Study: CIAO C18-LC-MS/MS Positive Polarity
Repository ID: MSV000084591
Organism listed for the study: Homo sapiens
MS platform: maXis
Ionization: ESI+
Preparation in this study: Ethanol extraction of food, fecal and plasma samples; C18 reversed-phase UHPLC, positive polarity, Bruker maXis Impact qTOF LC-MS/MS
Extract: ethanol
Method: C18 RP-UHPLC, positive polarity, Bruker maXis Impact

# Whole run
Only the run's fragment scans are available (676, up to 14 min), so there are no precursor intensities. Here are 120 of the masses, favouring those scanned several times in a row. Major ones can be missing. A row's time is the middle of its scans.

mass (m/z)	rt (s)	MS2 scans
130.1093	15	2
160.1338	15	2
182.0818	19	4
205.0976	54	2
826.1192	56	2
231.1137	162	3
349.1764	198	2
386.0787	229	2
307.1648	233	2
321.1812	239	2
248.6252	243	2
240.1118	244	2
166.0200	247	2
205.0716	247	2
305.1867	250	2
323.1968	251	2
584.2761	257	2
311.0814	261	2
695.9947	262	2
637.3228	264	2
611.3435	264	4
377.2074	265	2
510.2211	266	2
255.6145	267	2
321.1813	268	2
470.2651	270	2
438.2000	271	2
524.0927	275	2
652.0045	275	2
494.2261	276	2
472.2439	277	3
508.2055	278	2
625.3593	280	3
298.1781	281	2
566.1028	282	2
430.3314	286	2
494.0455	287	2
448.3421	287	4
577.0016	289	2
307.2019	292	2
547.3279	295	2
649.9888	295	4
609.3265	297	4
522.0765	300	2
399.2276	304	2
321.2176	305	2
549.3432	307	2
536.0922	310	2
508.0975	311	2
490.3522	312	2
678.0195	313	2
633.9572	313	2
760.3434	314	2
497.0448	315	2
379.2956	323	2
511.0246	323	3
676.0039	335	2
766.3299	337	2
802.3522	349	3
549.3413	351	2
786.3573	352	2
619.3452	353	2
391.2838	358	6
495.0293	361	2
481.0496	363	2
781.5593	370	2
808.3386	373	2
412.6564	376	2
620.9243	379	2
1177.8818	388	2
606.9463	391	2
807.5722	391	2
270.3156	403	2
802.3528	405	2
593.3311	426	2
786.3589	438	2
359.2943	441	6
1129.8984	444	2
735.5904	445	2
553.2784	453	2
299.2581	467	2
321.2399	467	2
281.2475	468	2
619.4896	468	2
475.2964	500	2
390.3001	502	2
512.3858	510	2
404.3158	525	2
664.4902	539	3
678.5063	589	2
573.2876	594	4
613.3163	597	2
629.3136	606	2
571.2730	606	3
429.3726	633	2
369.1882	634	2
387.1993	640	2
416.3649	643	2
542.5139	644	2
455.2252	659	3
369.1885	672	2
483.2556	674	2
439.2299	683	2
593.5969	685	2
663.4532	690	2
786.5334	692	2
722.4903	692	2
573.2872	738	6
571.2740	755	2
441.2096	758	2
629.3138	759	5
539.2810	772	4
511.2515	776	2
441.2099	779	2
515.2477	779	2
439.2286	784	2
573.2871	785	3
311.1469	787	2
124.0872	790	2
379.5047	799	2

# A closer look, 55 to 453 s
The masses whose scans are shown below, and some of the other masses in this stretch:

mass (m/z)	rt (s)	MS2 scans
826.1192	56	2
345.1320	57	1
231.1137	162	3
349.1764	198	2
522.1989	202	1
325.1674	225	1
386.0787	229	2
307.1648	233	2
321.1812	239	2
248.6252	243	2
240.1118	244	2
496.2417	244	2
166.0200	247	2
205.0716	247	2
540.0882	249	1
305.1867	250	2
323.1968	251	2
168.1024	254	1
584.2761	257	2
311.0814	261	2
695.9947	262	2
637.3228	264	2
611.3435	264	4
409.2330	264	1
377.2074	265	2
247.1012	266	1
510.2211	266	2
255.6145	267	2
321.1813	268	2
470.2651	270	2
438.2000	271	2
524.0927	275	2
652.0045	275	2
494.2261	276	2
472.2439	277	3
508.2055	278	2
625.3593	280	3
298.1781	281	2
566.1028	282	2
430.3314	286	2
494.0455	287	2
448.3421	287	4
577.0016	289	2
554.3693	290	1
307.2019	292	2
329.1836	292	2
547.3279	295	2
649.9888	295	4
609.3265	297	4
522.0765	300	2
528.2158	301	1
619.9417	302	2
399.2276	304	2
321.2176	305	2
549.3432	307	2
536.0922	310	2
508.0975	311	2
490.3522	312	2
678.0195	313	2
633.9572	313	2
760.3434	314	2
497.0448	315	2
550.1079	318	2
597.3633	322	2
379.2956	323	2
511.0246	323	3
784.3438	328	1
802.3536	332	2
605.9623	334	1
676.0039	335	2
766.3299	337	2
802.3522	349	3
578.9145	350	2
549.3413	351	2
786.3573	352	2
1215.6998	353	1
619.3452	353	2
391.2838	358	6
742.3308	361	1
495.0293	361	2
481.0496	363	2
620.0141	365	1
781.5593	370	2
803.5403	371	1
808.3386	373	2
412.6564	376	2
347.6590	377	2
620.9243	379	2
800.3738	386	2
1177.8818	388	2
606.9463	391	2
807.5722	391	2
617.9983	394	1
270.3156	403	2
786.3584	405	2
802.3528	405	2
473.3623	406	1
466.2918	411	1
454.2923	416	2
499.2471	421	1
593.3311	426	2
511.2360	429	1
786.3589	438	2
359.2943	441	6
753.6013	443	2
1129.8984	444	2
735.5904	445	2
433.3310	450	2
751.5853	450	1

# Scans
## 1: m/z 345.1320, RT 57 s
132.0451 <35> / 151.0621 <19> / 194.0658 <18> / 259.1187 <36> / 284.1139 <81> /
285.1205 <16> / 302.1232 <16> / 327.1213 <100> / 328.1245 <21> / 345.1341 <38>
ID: Precursor loses H2O to 327.1213. No confident formula. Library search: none.

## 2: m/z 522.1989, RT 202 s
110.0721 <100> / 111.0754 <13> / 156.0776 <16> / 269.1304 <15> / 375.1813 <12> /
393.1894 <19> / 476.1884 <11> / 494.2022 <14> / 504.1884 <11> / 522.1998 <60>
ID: Precursor loses H2O to 504.1884. Tentative formulas, best first: C24H33N3O8P+, score 0.11. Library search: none.

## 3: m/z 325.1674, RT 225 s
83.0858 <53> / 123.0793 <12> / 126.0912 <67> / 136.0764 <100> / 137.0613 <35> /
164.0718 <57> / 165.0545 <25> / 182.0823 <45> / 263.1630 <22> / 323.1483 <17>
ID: Fragments with one fitting formula: 83.0858 C6H11+. No confident formula. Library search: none.

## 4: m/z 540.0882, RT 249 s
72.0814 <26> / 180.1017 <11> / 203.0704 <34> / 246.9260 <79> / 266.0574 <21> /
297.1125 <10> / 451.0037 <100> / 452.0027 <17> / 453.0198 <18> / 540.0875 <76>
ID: Fragments with one fitting formula: 72.0814 C4H10N+. No confident formula. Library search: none.

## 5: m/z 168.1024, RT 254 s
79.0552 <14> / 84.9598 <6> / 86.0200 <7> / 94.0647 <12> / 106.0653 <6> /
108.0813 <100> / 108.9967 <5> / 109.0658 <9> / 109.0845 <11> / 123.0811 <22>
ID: C9H14NO2+; most likely C9H13NO2 as [M+H]+. No structure assigned. (p = 0.85).
Peak formulas, by exact mass: 79.0552 C6H7+ (C3H7NO2 lost); 94.0647 C6H8N+ (C3H6O2 lost); 106.0653 C7H8N+ (C2H6O2 lost); 108.0813 C7H10N+ (C2H4O2 lost); 109.0658 C7H9O+ (C2H5NO lost)

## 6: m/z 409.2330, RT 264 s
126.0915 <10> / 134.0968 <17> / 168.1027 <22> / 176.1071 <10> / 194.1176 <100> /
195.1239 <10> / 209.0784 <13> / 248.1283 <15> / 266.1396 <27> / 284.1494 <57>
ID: Tentative composition C21H33N2O6+. (p = 0.52).
Peak formulas, by exact mass: 126.0915 C7H12NO+; 134.0968 C9H12N+; 168.1027 C9H14NO2+; 176.1071 C11H14NO+; 194.1176 C11H16NO2+; 248.1283 C14H18NO3+; 266.1396 C14H20NO4+; 284.1494 C14H22NO5+

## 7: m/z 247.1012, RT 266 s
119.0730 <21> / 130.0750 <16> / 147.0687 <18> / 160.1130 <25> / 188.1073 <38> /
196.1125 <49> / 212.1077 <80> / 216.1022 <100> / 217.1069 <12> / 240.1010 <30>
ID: Fragments with one fitting formula: 160.1130 C11H14N+. No confident formula. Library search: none.

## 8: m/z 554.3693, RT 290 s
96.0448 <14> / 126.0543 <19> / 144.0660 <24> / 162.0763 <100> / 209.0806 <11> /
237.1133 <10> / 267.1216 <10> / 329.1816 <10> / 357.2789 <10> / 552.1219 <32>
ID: Tentative composition C30H52NO8+. (p = 0.54).
Peak formulas, by exact mass: 96.0448 C5H6NO+; 126.0543 C6H8NO2+; 144.0660 C6H10NO3+; 162.0763 C6H12NO4+; 237.1133 C13H17O4+; 267.1216 C14H19O5+; 357.2789 C24H37O2+

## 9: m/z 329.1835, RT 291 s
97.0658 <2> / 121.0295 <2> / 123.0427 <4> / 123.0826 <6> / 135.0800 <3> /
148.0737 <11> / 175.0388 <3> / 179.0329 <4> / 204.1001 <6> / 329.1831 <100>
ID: Fragments with one fitting formula: 97.0658 C6H9O+. No confident formula. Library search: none.

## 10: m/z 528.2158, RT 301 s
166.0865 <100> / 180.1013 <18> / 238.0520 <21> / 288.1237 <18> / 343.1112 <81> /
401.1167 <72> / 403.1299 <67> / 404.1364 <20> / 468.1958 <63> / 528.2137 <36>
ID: Tentative composition C27H34N3O6S+. (p = 0.66).
Peak formulas, by exact mass: 166.0865 C9H12NO2+; 180.1013 C10H14NO2+; 343.1112 C18H19N2O3S+; 401.1167 C20H21N2O5S+; 403.1299 C20H23N2O5S+; 468.1958 C25H30N3O4S+ (C2H4O2 lost); 528.2137 C27H34N3O6S+ (precursor)

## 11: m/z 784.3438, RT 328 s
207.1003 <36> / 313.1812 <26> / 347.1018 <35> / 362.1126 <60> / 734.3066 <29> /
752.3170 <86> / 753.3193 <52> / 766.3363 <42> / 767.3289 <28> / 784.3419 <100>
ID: Tentative composition C43H50N3O11+. (p = 0.80).
Ranked candidates for C43H49N3O11 [M+H]+: COC1C=COC2(C)Oc3c(C)c(=O)c4c(O)c(c5[nH]c6ccccc6nc5c4c3C2=O)NC(=O)C(C)=CC=CC(C)C(O)C(C)C(O)C(C)C(OC(C)=O)C1C 0.23; COC1C=COC2(C)Oc3c(C)c(O)c4c(c3C2=O)-c2nc3cc(C)ccn3c2C(=NC(=O)C(C)=CC=CC(C)C(O)C(C)C(O)C(C)C(OC(C)=O)C1C)C4=O 0.11; COC1C=COC2(C)Oc3c(C)c(O)c4c(O)c(c5c(nc6cc(C)ccn65)c4c3C2=O)NC(=O)C(C)=CC=CC(C)C(O)C(C)C(=O)C(C)C(OC(C)=O)C1C 0.09; C=C1C(OC)C=COC2(C)Oc3c(C)c(O)c4c(O)c(c5c(nc6cc(C)ccn65)c4c3C2=O)NC(=O)C(C)=CC=CC(C)C(O)C(C)C(O)C(C)C1OC(C)=O 0.08; something else 0.49
Peak formulas, by exact mass: 313.1812 C20H25O3+; 347.1018 C20H15N2O4+; 362.1126 C20H16N3O4+; 734.3066 C42H44N3O9+; 752.3170 C42H46N3O10+ (CH4O lost); 766.3363 C43H48N3O10+ (H2O lost); 784.3419 C43H50N3O11+ (precursor)

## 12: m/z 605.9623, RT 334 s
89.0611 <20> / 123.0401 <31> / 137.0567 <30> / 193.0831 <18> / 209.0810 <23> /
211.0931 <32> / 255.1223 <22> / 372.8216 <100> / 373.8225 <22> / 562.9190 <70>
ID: Fragments with one fitting formula: 89.0611 C4H9O2+. Commonly read as 89.0611 (polyethylene glycol unit), though other structures fit. No confident formula. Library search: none.

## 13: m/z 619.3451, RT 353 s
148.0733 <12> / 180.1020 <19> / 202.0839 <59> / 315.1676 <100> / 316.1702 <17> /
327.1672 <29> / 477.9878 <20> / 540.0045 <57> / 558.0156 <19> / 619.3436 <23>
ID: [M+Na]+ of C33H48N4O6, probably Stercobilinogen, CCC1C(=O)NC(Cc2[nH]c(Cc3[nH]c(CC4NC(=O)C(C)C4CC)c(C)c3CCC(=O)O)c(CCC(=O)O)c2C)C1C. (p = 0.70).
Ranked candidates for C33H48N4O6 [M+Na]+: Stercobilinogen, CCC1C(=O)NC(Cc2[nH]c(Cc3[nH]c(CC4NC(=O)C(C)C4CC)c(C)c3CCC(=O)O)c(CCC(=O)O)c2C)C1C 0.70; something else 0.30
Peak formulas, by exact mass: 180.1020 C10H14NO2+; 619.3436 C33H48N4NaO6+ (precursor)

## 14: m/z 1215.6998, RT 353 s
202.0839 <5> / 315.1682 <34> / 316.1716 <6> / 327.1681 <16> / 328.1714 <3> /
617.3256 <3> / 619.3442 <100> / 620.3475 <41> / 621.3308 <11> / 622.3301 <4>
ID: Elutes with scan 13, and the two masses fit one molecule, C33H48N4O6, as [M+Na]+ there and [2M+Na]+ here. That would make the ion C66H96N8NaO12+.

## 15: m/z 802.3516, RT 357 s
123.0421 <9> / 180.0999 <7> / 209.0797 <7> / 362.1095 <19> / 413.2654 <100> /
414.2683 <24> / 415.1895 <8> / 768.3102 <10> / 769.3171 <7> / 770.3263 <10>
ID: Tentative composition C43H52N3O12+. (p = 0.59).
Ranked candidates for C43H51N3O12 [M+H]+: COC1C=COC2(C)Oc3c(C)c(O)c4c(O)c(c5c(nc6cc(C)ccn65)c4c3C2=O)NC(=O)C(CO)=CC=CC(C)C(O)C(C)C(O)C(C)C(OC(C)=O)C1C 0.22; COC1C=COC2(C)Oc3c(C)c(O)c4c(O)c(c(C=Nc5ccccn5)c(O)c4c3C2=O)NC(=O)C(C)=CC=CC(C)C(O)C(C)C(O)C(C)C(OC(C)=O)C1C 0.05; COC1C=COC2(C)Oc3c(C)c(O)c4c(O)c(c5c(nc6cc(C)ccn65)c4c3C2=O)NC(=O)C(C)=CC=CC(C)C(O)C(C)(O)C(O)C(C)C(OC(C)=O)C1C 0.05; something else 0.68
Peak formulas, by exact mass: 362.1095 C14H20NO10+; 413.2654 C21H37N2O6+; 768.3102 C42H46N3O11+; 770.3263 C42H48N3O11+ (CH4O lost)

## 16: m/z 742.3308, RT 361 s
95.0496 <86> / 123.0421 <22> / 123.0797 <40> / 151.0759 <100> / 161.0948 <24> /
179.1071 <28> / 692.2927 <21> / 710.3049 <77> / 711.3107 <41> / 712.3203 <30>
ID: Tentatively COC1C=COC2(C)Oc3c(C)c(O)c4c(O)c(c5c(nc6cc(C)ccn65)c4c3C2=O)NC(=O)C(C)=CC=CC(C)C(O)C(C)C(O)C(C)C(=O)C1C or a related isomer (C41H47N3O10, [M+H]+). (p = 0.50).
Ranked candidates for C41H47N3O10 [M+H]+: COC1C=COC2(C)Oc3c(C)c(O)c4c(O)c(c5c(nc6cc(C)ccn65)c4c3C2=O)NC(=O)C(C)=CC=CC(C)C(O)C(C)C(O)C(C)C(=O)C1C 0.40; COC1C=COC2(C)Oc3c(C)c(O)c4c(O)c(c5c(nc6cc(C)ccn65)c4c3C2=O)NC(=O)C(C)=CC=CC(C)C(O)C(C)C(=O)C(C)C(O)C1C (in silico) 0.04; something else 0.56
Peak formulas, by exact mass: 95.0496 C6H7O+; 151.0759 C9H11O2+; 179.1071 C11H15O2+; 692.2927 C40H42N3O8+; 710.3049 C40H44N3O9+ (CH4O lost); 712.3203 C40H46N3O9+ (CH2O lost)

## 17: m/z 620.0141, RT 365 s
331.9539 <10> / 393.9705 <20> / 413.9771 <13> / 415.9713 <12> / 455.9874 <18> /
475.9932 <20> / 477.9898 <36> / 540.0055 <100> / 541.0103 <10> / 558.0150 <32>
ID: Reads as inorganic or metal-containing ion. (p = 0.80)

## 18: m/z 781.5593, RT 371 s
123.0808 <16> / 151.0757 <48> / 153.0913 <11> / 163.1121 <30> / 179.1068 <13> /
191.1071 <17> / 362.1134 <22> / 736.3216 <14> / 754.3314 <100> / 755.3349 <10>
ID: Tentative composition C48H77O8+. A better scan would help confirm this. (p = 0.89).
Peak formulas, by exact mass: 151.0757 C9H11O2+; 153.0913 C9H13O2+; 163.1121 C11H15O+; 179.1068 C11H15O2+; 191.1071 C12H15O2+

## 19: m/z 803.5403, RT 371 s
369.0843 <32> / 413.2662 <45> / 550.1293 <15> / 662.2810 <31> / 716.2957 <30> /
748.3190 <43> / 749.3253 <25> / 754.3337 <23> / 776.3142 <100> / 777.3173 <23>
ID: Ion formula C48H76NaO8+; adduct and structure open. A better scan would help confirm this. Some main peaks are unassigned, so the spectrum may be mixed.

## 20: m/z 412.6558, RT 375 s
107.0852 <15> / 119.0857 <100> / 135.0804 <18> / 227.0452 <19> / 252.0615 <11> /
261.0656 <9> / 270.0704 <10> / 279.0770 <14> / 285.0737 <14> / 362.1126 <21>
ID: Fragments with one fitting formula: 119.0857 C9H11+. No confident formula. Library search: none.

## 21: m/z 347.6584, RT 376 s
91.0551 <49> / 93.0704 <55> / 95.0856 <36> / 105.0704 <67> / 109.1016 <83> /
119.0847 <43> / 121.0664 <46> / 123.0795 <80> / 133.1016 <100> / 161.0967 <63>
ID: Fragments with one fitting formula: 133.1016 C10H13+, 109.1016 C8H13+, 105.0704 C8H9+, 95.0856 C7H11+, 93.0704 C7H9+, 91.0551 C7H7+. Commonly read as 91.0551 (benzyl or tropylium), though other structures fit. No confident formula. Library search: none.

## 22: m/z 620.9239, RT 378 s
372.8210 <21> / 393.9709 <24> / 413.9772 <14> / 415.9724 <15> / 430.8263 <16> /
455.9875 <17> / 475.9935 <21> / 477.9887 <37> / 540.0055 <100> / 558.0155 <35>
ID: Reads as inorganic or metal-containing ion. (p = 0.80)

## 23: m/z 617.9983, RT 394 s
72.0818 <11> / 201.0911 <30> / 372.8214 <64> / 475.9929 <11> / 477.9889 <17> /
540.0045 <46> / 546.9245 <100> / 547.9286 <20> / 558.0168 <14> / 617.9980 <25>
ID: Reads as inorganic or metal-containing ion. (p = 0.80)

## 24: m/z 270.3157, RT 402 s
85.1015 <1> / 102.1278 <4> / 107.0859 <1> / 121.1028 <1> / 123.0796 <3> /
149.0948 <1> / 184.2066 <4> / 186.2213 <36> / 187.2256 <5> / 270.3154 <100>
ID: Ion formula C18H40N+; adduct and structure open. A better scan would help confirm this. (p = 0.97).
Peak formulas, by exact mass: 102.1278 C6H16N+; 184.2066 C12H26N+ (C6H14 lost); 186.2213 C12H28N+ (C6H12 lost); 270.3154 C18H40N+ (precursor)

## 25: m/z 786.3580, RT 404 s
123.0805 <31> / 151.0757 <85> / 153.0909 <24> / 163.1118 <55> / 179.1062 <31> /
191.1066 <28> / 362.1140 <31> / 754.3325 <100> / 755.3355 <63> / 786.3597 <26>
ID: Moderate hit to Rifaximin, COC1C=COC2(C)Oc3c(C)c(O)c4c(O)c(c5c(nc6cc(C)ccn65)c4c3C2=O)NC(=O)C(C)=CC=CC(C)C(O)C(C)C(O)C(C)C(OC(C)=O)C1C; C43H51N3O11 as [M+H]+. The formula is firmer than the structure.
Peak formulas, by exact mass: 151.0757 C9H11O2+; 153.0909 C9H13O2+; 163.1118 C11H15O+; 179.1062 C11H15O2+; 191.1066 C12H15O2+; 362.1140 C20H16N3O4+; 754.3325 C42H48N3O10+ (CH4O lost); 786.3597 C43H52N3O11+ (precursor)

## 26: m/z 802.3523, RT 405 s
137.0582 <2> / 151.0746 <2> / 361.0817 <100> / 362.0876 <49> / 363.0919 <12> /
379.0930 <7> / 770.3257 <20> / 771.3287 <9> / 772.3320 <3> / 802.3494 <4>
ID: C43H52N3O12+; most likely C43H51N3O12 as [M+H]+. No structure assigned. (p = 0.73).
Ranked candidates for C43H51N3O12 [M+H]+: COC1C=COC2(C)Oc3c(C)c(O)c4c(O)c(c5c(nc6cc(C)ccn65)c4c3C2=O)NC(=O)C(C)=CC=CC(C)C(O)C(C)C(O)C(C)(O)C(OC(C)=O)C1C 0.11; COC1C=COC2(C)Oc3c(C)c(O)c4c(O)c(c5c(nc6cc(C)ccn65)c4c3C2=O)NC(=O)C(C)=CC=CC(C)C(O)C(C)(O)C(O)C(C)C(OC(C)=O)C1C 0.09; COC1C=COC2(C)Oc3c(C)c(O)c4c(O)c(c(C=Nc5ccncc5)c(O)c4c3C2=O)NC(=O)C(C)=CC=CC(C)C(O)C(C)C(O)C(C)C(OC(C)=O)C1C 0.07; COC1C=COC2(C)Oc3c(C)c(O)c4c(O)c(c5c(nc6cc(CO)ccn65)c4c3C2=O)NC(=O)C(C)=CC=CC(C)C(O)C(C)C(O)C(C)C(OC(C)=O)C1C 0.06; COC1C=COC2(C)Oc3c(C)c(O)c4c(O)c(c(C=Nc5ccccn5)c(O)c4c3C2=O)NC(=O)C(C)=CC=CC(C)C(O)C(C)C(O)C(C)C(OC(C)=O)C1C 0.04; something else 0.63
Peak formulas, by exact mass: 361.0817 C20H13N2O5+; 379.0930 C20H15N2O6+; 770.3257 C42H48N3O11+ (CH4O lost); 802.3494 C43H52N3O12+ (precursor)

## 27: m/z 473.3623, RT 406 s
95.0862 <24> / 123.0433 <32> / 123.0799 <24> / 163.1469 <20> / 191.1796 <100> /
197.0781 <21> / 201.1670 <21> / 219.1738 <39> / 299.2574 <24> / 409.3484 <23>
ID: Ion formula C30H49O4+; adduct and structure open. (p = 1.00).
Peak formulas, by exact mass: 95.0862 C7H11+; 191.1796 C14H23+; 219.1738 C15H23O+; 299.2574 C18H35O3+; 409.3484 C29H45O+ (CH2O2 + H2O lost)

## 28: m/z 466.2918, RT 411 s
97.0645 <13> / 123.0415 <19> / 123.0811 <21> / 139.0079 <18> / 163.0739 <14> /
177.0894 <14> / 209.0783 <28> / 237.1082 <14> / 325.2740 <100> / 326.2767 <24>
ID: Fragments are those of a lysophosphatidylethanolamine. Mass fits LPE 17:1, C22H44NO7P, as [M+H]+. Double-bond position and branching are not determined.
Peak formulas, by exact mass: 97.0645 C6H9O+; 325.2740 C20H37O3+

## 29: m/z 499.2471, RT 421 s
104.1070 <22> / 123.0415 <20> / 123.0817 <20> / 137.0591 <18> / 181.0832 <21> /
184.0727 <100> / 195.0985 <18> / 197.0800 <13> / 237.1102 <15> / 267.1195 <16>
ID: Fragments with one fitting formula: 104.1070 C5H14NO+. Commonly read as 104.1070 (choline), though other structures fit. No confident formula. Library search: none.

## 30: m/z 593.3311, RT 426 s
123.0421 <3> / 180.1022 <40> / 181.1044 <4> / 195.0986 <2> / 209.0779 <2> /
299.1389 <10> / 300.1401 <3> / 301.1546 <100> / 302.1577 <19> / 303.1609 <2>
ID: Ion formula C33H45N4O6+; adduct and structure open. (p = 1.00). Likely class: Tetrapyrroles and derivatives.
Peak formulas, by exact mass: 180.1022 C10H14NO2+; 299.1389 C17H19N2O3+; 301.1546 C17H21N2O3+

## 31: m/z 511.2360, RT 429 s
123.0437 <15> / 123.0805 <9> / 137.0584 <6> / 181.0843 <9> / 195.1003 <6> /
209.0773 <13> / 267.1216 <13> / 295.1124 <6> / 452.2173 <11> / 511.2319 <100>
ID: No confident formula. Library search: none.

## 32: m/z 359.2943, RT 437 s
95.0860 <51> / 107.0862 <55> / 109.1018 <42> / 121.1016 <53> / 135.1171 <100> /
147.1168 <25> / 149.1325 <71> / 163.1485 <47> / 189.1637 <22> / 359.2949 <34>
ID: [M+H-H2O]+ of Lithocholic acid (C24H40O3); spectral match. CC(CCC(=O)O)C1CCC2C3CCC4CC(O)CCC4(C)C3CCC12C A positional isomer or stereoisomer could give the same spectrum.
Peak formulas, by exact mass: 95.0860 C7H11+; 107.0862 C8H11+; 109.1018 C8H13+; 121.1016 C9H13+; 135.1171 C10H15+; 147.1168 C11H15+; 149.1325 C11H17+; 163.1485 C12H19+; 189.1637 C14H21+; 359.2949 C24H39O2+ (precursor)

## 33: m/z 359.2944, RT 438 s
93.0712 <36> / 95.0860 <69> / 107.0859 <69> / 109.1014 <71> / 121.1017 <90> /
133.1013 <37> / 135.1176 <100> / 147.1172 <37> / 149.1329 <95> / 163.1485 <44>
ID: Ion formula C24H39O2+; adduct and structure open. (p = 1.00).
Peak formulas, by exact mass: 93.0712 C7H9+; 95.0860 C7H11+; 107.0859 C8H11+; 109.1014 C8H13+; 121.1017 C9H13+; 133.1013 C10H13+; 135.1176 C10H15+; 147.1172 C11H15+; 149.1329 C11H17+; 163.1485 C12H19+

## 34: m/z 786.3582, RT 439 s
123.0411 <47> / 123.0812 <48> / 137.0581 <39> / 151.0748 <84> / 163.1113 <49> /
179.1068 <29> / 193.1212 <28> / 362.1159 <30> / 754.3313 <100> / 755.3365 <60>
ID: Tentatively Rifaximin, COC1C=COC2(C)Oc3c(C)c(O)c4c(O)c(c5c(nc6cc(C)ccn65)c4c3C2=O)NC(=O)C(C)=CC=CC(C)C(O)C(C)C(O)C(C)C(OC(C)=O)C1C (C43H51N3O11, [M+H]+). (p = 0.67).
Ranked candidates for C43H51N3O11 [M+H]+: Rifaximin, COC1C=COC2(C)Oc3c(C)c(O)c4c(O)c(c5c(nc6cc(C)ccn65)c4c3C2=O)NC(=O)C(C)=CC=CC(C)C(O)C(C)C(O)C(C)C(OC(C)=O)C1C 0.67; COC1C=COC2(C)Oc3c(C)c(O)c4c(c3C2=O)C(N)=C(Nc2ccccc2)C(=NC(=O)C(C)=CC=CC(C)C(O)C(C)C(O)C(C)C(OC(C)=O)C1C)C4=O 0.14; COC(=O)C1C(C)C(OC)C=COC2(C)Oc3c(C)c(O)c4c(O)c(c5c(nc6cc(C)ccn65)c4c3C2=O)NC(=O)C(C)=CC=CC(C)C(O)C(C)C(O)C1C 0.04; something else 0.15
Peak formulas, by exact mass: 151.0748 C9H11O2+; 163.1113 C11H15O+; 179.1068 C11H15O2+; 754.3313 C42H48N3O10+ (CH4O lost)

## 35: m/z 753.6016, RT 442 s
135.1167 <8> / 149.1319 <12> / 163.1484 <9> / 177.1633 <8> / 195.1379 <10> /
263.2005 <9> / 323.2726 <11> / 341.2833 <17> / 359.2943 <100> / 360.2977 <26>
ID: Comes out with scan 32, and together they fit one molecule, C24H40O3, as [M+H-H2O]+ there and [2M+H]+ here. The ion is then C48H81O6+.
Peak formulas, by exact mass: 135.1167 C10H15+; 149.1319 C11H17+; 163.1484 C12H19+; 177.1633 C13H21+; 195.1379 C12H19O2+; 263.2005 C17H27O2+; 323.2726 C24H35+; 341.2833 C24H37O+; 359.2943 C24H39O2+

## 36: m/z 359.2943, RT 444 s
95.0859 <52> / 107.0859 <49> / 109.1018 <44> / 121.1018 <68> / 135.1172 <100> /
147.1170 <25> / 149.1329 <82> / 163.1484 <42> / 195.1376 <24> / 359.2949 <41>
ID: Ion formula C24H39O2+; adduct and structure open. Possibly formed in the source. (p = 1.00).
Peak formulas, by exact mass: 95.0859 C7H11+; 107.0859 C8H11+; 109.1018 C8H13+; 121.1018 C9H13+; 135.1172 C10H15+; 147.1170 C11H15+; 149.1329 C11H17+; 163.1484 C12H19+; 195.1376 C12H19O2+; 359.2949 C24H39O2+ (precursor)

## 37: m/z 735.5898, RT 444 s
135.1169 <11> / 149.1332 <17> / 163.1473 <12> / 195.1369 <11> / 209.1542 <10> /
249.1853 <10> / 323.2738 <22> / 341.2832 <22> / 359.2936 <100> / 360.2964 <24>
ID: Tentatively CC(CCC(=O)OC1CCC2(C)C(CCC3C2CCC2(C)C(C(C)CCC(=O)O)CCC32)C1)C1CCC2C3CCC4CC(O)CCC4(C)C3CCC12C or a related isomer (C48H78O5, [M+H]+). (p = 0.51).
Ranked candidates for C48H78O5 [M+H]+: CC(CCC(=O)OC1CCC2(C)C(CCC3C2CCC2(C)C(C(C)CCC(=O)O)CCC32)C1)C1CCC2C3CCC4CC(O)CCC4(C)C3CCC12C 0.25; CC(CCC(=O)OC(=O)CCC(C)C1CCC2C3CCC4CC(O)CCC4(C)C3CCC12C)C1CCC2C3CCC4CC(O)CCC4(C)C3CCC12C 0.04; something else 0.71
Peak formulas, by exact mass: 135.1169 C10H15+; 149.1332 C11H17+; 163.1473 C12H19+; 195.1369 C12H19O2+; 209.1542 C13H21O2+; 249.1853 C16H25O2+; 323.2738 C24H35+; 341.2832 C24H37O+; 359.2936 C24H39O2+

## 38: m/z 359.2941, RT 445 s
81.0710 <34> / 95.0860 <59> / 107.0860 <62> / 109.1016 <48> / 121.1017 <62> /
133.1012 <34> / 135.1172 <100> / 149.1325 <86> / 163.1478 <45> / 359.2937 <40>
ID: Ion formula C24H39O2+; adduct and structure open. Possibly formed in the source. (p = 1.00).
Peak formulas, by exact mass: 81.0710 C6H9+; 95.0860 C7H11+; 107.0860 C8H11+; 109.1016 C8H13+; 121.1017 C9H13+; 133.1012 C10H13+; 135.1172 C10H15+; 149.1325 C11H17+; 163.1478 C12H19+; 359.2937 C24H39O2+ (precursor)

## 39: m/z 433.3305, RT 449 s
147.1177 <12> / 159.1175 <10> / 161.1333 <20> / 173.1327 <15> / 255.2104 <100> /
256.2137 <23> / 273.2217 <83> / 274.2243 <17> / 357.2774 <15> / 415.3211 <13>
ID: C27H45O4+; most likely C27H44O4 as [M+H]+. No structure assigned. (p = 0.97).
Peak formulas, by exact mass: 147.1177 C11H15+; 159.1175 C12H15+; 161.1333 C12H17+; 173.1327 C13H17+; 255.2104 C19H27+; 273.2217 C19H29O+; 357.2774 C24H37O2+ (C3H8O2 lost); 415.3211 C27H43O3+ (H2O lost)

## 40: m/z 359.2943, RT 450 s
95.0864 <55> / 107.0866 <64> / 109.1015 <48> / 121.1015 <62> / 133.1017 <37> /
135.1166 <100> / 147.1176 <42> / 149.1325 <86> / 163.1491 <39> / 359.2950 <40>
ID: Ion formula C24H39O2+; adduct and structure open. (p = 1.00). Likely class: Steroids and steroid derivatives.
Peak formulas, by exact mass: 95.0864 C7H11+; 107.0866 C8H11+; 109.1015 C8H13+; 121.1015 C9H13+; 133.1017 C10H13+; 135.1166 C10H15+; 147.1176 C11H15+; 149.1325 C11H17+; 163.1491 C12H19+; 359.2950 C24H39O2+ (precursor)

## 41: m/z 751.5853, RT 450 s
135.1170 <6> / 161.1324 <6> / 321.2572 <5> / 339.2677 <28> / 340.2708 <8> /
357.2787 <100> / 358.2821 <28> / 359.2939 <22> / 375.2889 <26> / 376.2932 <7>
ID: C48H79O6+; most likely C48H78O6 as [M+H]+. No structure assigned. (p = 0.82). Likely class: Steroids and steroid derivatives.
Ranked candidates for C48H78O6 [M+H]+: CC(CCC(=O)O)C1CCC2C3CCC4CC(OC(=O)CCC(C)C5CCC6C7CC(O)C8CC(O)CCC8(C)C7CCC56C)CCC4(C)C3CCC12C 0.12; CC(CCC(=O)OC1CCC2(C)C(CCC3C2CC(O)C2(C)C(C(C)CCC(=O)O)CCC32)C1)C1CCC2C3CCC4CC(O)CCC4(C)C3CCC12C 0.09; CC(CCC(=O)O)C1CCC2C3CCC4CC(OC(=O)CCC(C)C5CCC6C7CCC8CC(O)CCC8(C)C7CC(O)C56C)CCC4(C)C3CCC12C 0.08; CC(CCC(=O)OC1CCC2(C)C(C1)CC(O)C1C2CCC2(C)C(C(C)CCC(=O)O)CCC12)C1CCC2C3CCC4CC(O)CCC4(C)C3CCC12C (in silico) 0.06; CC(CCC(=O)O)C1CCC2C3CCC4CC(OC(=O)CCC(C)C5CCC6C7C(O)CC8CC(O)CCC8(C)C7CCC56C)CCC4(C)C3CCC12C 0.05; something else 0.60
Peak formulas, by exact mass: 135.1170 C10H15+; 161.1324 C12H17+; 321.2572 C24H33+; 339.2677 C24H35O+; 357.2787 C24H37O2+; 359.2939 C24H39O2+; 375.2889 C24H39O3+

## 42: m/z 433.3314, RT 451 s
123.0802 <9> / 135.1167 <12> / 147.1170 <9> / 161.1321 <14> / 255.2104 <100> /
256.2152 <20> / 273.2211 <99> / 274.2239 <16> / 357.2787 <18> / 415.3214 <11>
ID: Ion formula C27H45O4+; adduct and structure open. (p = 1.00).
Peak formulas, by exact mass: 135.1167 C10H15+; 147.1170 C11H15+; 161.1321 C12H17+; 255.2104 C19H27+; 273.2211 C19H29O+; 357.2787 C24H37O2+ (C3H8O2 lost); 415.3214 C27H43O3+ (H2O lost)

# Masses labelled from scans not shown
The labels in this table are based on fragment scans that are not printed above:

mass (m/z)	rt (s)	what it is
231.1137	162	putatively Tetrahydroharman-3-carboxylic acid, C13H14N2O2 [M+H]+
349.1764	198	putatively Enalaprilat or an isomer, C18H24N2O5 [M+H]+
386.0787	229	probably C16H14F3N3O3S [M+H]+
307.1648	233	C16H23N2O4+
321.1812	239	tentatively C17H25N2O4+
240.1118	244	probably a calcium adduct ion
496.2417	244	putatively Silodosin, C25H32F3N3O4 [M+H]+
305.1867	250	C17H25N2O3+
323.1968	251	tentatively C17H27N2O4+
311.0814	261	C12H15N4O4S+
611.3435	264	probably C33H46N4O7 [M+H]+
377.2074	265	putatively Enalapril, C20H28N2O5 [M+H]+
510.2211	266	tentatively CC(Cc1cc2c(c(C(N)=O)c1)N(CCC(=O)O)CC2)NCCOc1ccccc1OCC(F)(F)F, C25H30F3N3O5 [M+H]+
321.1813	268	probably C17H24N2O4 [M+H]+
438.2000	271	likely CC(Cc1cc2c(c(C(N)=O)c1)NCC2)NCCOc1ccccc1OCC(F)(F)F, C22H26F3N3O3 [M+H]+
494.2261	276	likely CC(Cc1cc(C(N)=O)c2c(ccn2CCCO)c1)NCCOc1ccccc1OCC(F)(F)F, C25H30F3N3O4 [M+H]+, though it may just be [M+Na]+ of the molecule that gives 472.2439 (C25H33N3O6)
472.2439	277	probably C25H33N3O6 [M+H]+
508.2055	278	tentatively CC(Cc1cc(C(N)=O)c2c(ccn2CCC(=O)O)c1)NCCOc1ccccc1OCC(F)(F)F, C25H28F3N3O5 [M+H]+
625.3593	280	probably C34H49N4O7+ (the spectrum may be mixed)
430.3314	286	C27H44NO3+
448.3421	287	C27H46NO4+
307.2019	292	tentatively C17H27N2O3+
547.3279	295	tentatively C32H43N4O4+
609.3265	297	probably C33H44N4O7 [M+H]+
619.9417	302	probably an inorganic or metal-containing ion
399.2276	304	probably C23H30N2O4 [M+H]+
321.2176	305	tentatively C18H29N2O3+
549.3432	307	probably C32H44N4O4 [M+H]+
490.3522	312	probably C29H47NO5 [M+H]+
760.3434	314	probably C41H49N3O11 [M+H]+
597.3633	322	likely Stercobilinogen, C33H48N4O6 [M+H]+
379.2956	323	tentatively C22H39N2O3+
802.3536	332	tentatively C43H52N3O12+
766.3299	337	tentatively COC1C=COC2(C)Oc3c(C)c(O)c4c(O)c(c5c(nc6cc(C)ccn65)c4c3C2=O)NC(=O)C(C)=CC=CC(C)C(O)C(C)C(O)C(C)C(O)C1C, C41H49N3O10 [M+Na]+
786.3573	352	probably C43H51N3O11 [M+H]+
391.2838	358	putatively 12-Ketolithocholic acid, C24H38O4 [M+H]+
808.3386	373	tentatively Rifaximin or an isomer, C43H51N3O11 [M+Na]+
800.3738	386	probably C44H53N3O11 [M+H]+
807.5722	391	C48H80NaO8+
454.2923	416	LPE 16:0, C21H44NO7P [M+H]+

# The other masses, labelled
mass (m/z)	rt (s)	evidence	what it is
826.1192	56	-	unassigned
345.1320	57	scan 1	unassigned
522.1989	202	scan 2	unassigned
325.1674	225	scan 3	unassigned
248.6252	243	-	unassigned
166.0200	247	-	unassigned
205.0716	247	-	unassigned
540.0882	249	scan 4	unassigned
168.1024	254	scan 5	probably C9H13NO2 [M+H]+
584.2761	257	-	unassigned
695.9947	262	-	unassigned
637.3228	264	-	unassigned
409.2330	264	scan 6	tentatively C21H33N2O6+
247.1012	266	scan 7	unassigned
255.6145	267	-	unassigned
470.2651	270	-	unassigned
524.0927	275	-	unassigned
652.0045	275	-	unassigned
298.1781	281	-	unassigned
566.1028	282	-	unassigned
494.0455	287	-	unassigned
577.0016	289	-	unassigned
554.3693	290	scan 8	tentatively C30H52NO8+
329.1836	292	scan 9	unassigned
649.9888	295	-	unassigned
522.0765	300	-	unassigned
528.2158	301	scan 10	tentatively C27H34N3O6S+
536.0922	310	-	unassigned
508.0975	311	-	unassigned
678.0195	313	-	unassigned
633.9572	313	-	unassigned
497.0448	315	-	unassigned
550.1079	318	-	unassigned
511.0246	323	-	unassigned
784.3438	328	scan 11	tentatively C43H50N3O11+
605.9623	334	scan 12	unassigned
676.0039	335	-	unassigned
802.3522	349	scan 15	tentatively C43H52N3O12+
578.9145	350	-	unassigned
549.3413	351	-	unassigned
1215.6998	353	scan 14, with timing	probably [2M+Na]+ of the molecule that gives 619.3452 (likely Stercobilinogen)
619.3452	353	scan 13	likely Stercobilinogen, C33H48N4O6 [M+Na]+
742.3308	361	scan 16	tentatively COC1C=COC2(C)Oc3c(C)c(O)c4c(O)c(c5c(nc6cc(C)ccn65)c4c3C2=O)NC(=O)C(C)=CC=CC(C)C(O)C(C)C(O)C(C)C(=O)C1C or an isomer, C41H47N3O10 [M+H]+
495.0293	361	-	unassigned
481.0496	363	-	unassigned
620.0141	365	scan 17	probably an inorganic or metal-containing ion
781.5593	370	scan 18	tentatively C48H77O8+
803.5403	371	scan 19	probably C48H76NaO8+ (the spectrum may be mixed)
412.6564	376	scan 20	unassigned
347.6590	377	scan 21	unassigned
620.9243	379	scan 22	probably an inorganic or metal-containing ion
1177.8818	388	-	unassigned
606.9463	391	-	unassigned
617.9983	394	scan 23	probably an inorganic or metal-containing ion
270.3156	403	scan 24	probably C18H40N+
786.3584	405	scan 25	tentatively Rifaximin or an isomer, C43H51N3O11 [M+H]+
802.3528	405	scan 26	probably C43H51N3O12 [M+H]+
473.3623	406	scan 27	C30H49O4+
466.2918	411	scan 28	LPE 17:1, C22H44NO7P [M+H]+
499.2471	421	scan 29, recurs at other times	unassigned (perhaps background, or a peak's tail)
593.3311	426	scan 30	C33H45N4O6+
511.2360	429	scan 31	unassigned
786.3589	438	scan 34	tentatively Rifaximin, C43H51N3O11 [M+H]+
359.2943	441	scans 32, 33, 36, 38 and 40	putatively Lithocholic acid, C24H40O3 [M+H-H2O]+
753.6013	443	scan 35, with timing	probably [2M+H]+ of the molecule that gives 359.2943 (putatively Lithocholic acid)
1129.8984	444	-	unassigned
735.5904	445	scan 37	tentatively CC(CCC(=O)OC1CCC2(C)C(CCC3C2CCC2(C)C(C(C)CCC(=O)O)CCC32)C1)C1CCC2C3CCC4CC(O)CCC4(C)C3CCC12C or an isomer, C48H78O5 [M+H]+
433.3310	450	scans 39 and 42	probably C27H44O4 [M+H]+
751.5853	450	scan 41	probably C48H78O6 [M+H]+

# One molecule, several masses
- At 353 s, 2 masses probably come from one molecule, likely Stercobilinogen (C33H48N4O6): 619.3452 [M+Na]+ and 1215.6998 [2M+Na]+.
- At 441 s, 2 masses probably come from one molecule, putatively Lithocholic acid (C24H40O3): 359.2943 [M+H-H2O]+ and 753.6013 [2M+H]+.